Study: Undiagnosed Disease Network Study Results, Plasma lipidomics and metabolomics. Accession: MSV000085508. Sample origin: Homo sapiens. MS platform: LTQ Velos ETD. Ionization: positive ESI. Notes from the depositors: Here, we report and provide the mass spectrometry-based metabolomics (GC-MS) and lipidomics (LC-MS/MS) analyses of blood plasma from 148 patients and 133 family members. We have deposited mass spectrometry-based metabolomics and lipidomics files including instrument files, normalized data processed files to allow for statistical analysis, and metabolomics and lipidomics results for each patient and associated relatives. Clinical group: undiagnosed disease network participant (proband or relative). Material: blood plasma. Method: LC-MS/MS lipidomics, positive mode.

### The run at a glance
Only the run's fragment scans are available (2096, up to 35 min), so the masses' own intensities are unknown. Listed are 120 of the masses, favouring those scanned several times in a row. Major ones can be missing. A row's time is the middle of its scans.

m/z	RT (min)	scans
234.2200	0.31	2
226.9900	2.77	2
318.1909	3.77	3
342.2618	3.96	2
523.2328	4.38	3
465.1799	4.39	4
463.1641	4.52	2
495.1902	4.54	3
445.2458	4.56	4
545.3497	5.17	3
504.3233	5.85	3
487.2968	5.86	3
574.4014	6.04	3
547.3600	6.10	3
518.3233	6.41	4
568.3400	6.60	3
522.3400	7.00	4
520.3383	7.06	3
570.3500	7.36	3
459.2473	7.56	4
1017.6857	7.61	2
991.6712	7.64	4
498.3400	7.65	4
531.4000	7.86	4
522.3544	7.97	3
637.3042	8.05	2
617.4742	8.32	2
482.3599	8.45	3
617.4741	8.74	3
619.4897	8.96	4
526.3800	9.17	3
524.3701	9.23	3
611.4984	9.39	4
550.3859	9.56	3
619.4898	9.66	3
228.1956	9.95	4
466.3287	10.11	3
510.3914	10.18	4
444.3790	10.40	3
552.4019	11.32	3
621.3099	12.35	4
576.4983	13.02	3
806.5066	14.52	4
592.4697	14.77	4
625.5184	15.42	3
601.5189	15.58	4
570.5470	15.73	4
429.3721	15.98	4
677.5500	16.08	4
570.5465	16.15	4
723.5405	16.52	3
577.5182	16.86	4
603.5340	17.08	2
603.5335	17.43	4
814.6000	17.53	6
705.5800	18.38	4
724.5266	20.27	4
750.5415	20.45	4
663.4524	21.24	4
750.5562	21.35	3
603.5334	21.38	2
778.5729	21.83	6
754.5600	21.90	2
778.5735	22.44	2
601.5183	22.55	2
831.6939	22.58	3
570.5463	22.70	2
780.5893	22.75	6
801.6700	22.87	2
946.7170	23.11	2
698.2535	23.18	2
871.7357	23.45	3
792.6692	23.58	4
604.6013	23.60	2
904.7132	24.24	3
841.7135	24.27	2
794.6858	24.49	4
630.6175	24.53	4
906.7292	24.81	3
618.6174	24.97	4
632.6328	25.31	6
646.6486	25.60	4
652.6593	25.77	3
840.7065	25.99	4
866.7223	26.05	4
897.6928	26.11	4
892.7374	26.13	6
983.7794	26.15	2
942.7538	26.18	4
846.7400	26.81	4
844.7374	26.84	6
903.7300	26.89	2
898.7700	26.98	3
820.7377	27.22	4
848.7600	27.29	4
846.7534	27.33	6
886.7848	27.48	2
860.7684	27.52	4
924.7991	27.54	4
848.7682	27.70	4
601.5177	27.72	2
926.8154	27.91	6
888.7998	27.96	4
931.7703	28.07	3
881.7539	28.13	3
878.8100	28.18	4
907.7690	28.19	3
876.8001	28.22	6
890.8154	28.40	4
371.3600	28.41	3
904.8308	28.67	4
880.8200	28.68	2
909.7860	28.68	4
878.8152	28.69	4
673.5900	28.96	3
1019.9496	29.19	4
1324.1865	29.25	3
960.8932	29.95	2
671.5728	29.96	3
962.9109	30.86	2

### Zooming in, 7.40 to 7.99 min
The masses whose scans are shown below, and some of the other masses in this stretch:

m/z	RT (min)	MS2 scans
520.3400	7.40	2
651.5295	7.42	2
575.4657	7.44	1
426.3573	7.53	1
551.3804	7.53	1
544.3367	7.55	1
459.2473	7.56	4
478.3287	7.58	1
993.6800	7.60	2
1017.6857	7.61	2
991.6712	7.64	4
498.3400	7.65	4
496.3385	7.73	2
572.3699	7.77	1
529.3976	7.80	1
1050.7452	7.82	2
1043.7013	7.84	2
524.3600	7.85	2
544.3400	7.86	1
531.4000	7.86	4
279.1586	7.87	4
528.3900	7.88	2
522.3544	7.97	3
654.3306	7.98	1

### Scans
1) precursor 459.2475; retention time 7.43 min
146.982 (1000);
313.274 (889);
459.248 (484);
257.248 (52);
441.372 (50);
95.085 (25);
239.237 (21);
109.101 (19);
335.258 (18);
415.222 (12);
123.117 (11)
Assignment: Tentatively C=COP(=O)(O)OCC(O)COC(=O)CCCCCCCCCCCCCCC or a related isomer (C21H41O7P, [M+Na]+). Class: Glycerophospholipids.
Chance of each structure for C21H41O7P [M+Na]+: C=COP(=O)(O)OCC(O)COC(=O)CCCCCCCCCCCCCCC 25%; CCCCCCCCCCCCCCCC(=O)OCC(O)COP1(=O)OCCO1 (in silico) 10%; other 65%
Assigned peaks: 146.982 C2H5NaO4P+; 257.248 C16H33O2+; 313.274 C19H37O3+; 459.248 C21H41NaO7P+ (precursor)

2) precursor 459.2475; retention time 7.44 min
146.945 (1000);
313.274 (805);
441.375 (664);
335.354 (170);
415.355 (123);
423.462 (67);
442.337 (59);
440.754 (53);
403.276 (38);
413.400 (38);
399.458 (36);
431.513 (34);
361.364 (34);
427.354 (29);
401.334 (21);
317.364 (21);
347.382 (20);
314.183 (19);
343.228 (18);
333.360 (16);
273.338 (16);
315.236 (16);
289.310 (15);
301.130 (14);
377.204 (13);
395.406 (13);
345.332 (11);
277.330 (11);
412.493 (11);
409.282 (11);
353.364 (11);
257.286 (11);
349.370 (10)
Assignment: Ion C21H41NaO7P+, likely [M+Na]+ of C21H41O7P; structure open. Class: Glycerophospholipids. A better scan would help confirm this.
Chance of each structure for C21H41O7P [M+Na]+: C=COP(=O)(O)OCC(O)COC(=O)CCCCCCCCCCCCCCC 18%; CCCCCCCCCCCCCCCC(=O)OCC(O)COP1(=O)OCCO1 (in silico) 7%; other 75%
Assigned peaks: 146.945 CHNaO5P+; 313.274 C19H37O3+

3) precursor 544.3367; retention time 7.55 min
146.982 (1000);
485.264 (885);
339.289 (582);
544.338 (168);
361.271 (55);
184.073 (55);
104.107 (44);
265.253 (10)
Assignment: Ion C26H52NNaO7P+, likely [M+Na]+ of C26H52NO7P; structure open. Class: Glycerophospholipids.
Assigned peaks: 104.107 C5H14NO+; 146.982 C2H5NaO4P+; 339.289 C21H39O3+; 361.271 C21H38NaO3+; 485.264 C23H43NaO7P+ (loss of C3H9N); 544.338 C26H52NNaO7P+ (precursor)

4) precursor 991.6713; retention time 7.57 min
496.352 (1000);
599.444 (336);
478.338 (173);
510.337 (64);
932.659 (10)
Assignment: Ion formula C48H101N2O14P2+; adduct and structure open. A better scan would help confirm this.
Assigned peaks: 478.338 C24H48NO8+; 510.337 C35H44NO2+

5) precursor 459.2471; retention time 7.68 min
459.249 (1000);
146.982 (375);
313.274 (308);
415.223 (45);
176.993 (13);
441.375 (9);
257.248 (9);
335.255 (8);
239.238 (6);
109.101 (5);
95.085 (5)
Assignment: Tentatively C=COP(=O)(O)OCC(O)COC(=O)CCCCCCCCCCCCCCC or a related isomer (C21H41O7P, [M+Na]+). Class: Glycerophospholipids.
Chance of each structure for C21H41O7P [M+Na]+: C=COP(=O)(O)OCC(O)COC(=O)CCCCCCCCCCCCCCC 25%; CCCCCCCCCCCCCCCC(=O)OCC(O)COP1(=O)OCCO1 (in silico) 10%; other 65%
Assigned peaks: 146.982 C2H5NaO4P+; 313.274 C19H37O3+; 415.223 C19H37NaO6P+ (loss of C2H4O); 459.249 C21H41NaO7P+ (precursor)

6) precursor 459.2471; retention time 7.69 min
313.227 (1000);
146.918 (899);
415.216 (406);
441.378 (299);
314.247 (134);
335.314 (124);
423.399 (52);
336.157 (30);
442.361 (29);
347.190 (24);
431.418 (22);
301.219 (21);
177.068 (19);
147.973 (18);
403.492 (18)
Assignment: Tentative composition C21H41NaO7P+. A better scan would help confirm this.

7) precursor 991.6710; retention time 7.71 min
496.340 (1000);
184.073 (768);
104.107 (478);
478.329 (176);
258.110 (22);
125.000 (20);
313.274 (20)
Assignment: Ion formula C48H101N2O14P2+; adduct and structure open. Class: Glycerophospholipids.
Assigned peaks: 104.107 C5H14NO+; 184.073 C5H15NO4P+; 478.329 C24H49NO6P+; 496.340 C24H51NO7P+

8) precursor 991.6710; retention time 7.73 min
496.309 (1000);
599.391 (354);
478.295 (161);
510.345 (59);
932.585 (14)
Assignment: Ion formula C48H101N2O14P2+; adduct and structure open. A better scan would help confirm this.
Assigned peaks: 478.295 C30H40NO4+; 599.391 C29H60O10P+

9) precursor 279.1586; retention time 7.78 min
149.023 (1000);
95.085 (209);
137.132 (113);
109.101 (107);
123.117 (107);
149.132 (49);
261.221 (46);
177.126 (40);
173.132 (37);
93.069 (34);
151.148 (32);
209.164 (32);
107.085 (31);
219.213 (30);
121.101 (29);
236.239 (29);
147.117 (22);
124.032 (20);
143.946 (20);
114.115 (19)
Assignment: Ion C16H23O4+, likely [M+H]+ of C16H22O4; structure open. Class: Benzene and substituted derivatives.
Assigned peaks: 95.085 C7H11+; 109.101 C8H13+; 123.117 C9H15+; 137.132 C10H17+; 149.023 C8H5O3+; 149.132 C11H17+

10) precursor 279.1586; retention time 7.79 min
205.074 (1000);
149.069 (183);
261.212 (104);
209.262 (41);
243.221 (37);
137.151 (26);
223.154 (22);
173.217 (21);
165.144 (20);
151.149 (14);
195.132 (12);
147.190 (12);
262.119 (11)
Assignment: Ion formula C16H23O4+; adduct and structure open. A better scan would help confirm this. Much of the strong signal is not assigned to this ion.

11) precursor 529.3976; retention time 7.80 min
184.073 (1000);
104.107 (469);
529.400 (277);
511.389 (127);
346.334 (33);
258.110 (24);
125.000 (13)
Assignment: Tentative formulas, best first: C32H53N2O4+, score 0.51. The first would be C32H52N2O4 as [M+H]+. Assuming C32H53N2O4+: fragment formulas: 511.389 C32H51N2O3+, 104.107 C5H14NO+.

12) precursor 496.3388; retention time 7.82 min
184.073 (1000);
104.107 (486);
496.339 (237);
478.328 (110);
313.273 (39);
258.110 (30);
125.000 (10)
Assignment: LPC 16:0, C24H50NO7P, [M+H]+; lysophosphatidylcholine by its class-specific fragments.
Assigned peaks: 104.107 C5H14NO+; 184.073 C5H15NO4P+; 478.328 C24H49NO6P+ (loss of H2O); 496.339 C24H51NO7P+ (precursor)

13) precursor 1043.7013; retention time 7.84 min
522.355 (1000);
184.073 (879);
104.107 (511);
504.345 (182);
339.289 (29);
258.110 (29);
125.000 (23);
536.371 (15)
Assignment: Ion formula C52H105N2O14P2+; adduct and structure open. Class: Glycerophospholipids.
Assigned peaks: 104.107 C5H14NO+; 184.073 C5H15NO4P+; 504.345 C26H51NO6P+

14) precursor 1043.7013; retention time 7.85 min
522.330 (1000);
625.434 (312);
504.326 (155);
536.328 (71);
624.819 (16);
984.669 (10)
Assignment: Ion formula C52H105N2O14P2+; adduct and structure open. A better scan would help confirm this. Much of the strong signal is not assigned to this ion.

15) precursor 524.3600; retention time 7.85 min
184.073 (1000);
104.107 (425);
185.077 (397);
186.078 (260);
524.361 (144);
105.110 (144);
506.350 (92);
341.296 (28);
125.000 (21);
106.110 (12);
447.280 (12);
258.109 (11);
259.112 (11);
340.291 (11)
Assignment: Tentative composition C26H53NO7P+. The selected precursor is its M+2 isotope peak.

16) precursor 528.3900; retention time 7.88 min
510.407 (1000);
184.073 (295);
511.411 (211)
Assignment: Tentative composition C29H54NO7+. A better scan would help confirm this. Much of the strong signal is not assigned to this ion.

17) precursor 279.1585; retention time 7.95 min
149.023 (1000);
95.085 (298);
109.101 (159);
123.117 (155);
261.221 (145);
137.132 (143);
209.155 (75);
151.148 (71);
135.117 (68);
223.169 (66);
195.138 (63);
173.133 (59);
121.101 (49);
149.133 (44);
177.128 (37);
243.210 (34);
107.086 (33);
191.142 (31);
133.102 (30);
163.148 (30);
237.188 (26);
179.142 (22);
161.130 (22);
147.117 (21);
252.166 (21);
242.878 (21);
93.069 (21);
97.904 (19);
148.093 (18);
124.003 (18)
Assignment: Ion C16H23O4+, likely [M+H]+ of C16H22O4; structure open. Class: Benzene and substituted derivatives.
Assigned peaks: 95.085 C7H11+; 109.101 C8H13+; 121.101 C9H13+; 123.117 C9H15+; 135.117 C10H15+; 137.132 C10H17+; 149.023 C8H5O3+; 149.133 C11H17+; 151.148 C11H19+; 173.133 C13H17+; 195.138 C12H19O2+ (loss of C4H4O2); 223.169 C14H23O2+ (loss of C2O2)

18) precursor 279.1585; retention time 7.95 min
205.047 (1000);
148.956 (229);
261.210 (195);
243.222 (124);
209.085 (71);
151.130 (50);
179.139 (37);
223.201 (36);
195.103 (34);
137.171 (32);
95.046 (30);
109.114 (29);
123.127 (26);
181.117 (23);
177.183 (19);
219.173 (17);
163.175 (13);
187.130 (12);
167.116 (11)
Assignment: Ion formula C16H23O4+; adduct and structure open. A better scan would help confirm this. Much of the strong signal is not assigned to this ion.

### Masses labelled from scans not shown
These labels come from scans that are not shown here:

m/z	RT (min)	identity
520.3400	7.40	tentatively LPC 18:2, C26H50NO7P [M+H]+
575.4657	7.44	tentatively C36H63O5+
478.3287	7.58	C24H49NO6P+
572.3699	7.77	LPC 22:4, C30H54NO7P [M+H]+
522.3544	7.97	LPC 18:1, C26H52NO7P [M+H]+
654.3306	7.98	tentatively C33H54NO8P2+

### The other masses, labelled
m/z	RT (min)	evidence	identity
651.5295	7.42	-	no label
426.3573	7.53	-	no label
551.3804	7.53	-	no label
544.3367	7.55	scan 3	probably C26H52NO7P [M+Na]+
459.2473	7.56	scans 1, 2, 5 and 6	tentatively C=COP(=O)(O)OCC(O)COC(=O)CCCCCCCCCCCCCCC or an isomer, C21H41O7P [M+Na]+
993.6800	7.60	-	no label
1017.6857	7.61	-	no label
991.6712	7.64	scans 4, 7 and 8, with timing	probably [2M+H]+ of the molecule that gives 496.3385 (LPC 16:0)
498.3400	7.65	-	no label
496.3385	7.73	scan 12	LPC 16:0, C24H50NO7P [M+H]+
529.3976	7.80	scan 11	no label
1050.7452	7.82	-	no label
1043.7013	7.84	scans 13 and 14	C52H105N2O14P2+
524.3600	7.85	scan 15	perhaps an isotope peak of C26H53NO7P+
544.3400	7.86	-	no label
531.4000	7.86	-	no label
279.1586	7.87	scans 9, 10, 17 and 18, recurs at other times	probably C16H22O4 [M+H]+ (perhaps background, or a peak's tail)
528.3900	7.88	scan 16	tentatively C29H54NO7+ (the spectrum may be mixed)

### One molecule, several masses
- At 7.73 min, 2 masses probably come from one molecule, LPC 16:0 (C24H50NO7P): 496.3385 [M+H]+ and 991.6712 [2M+H]+.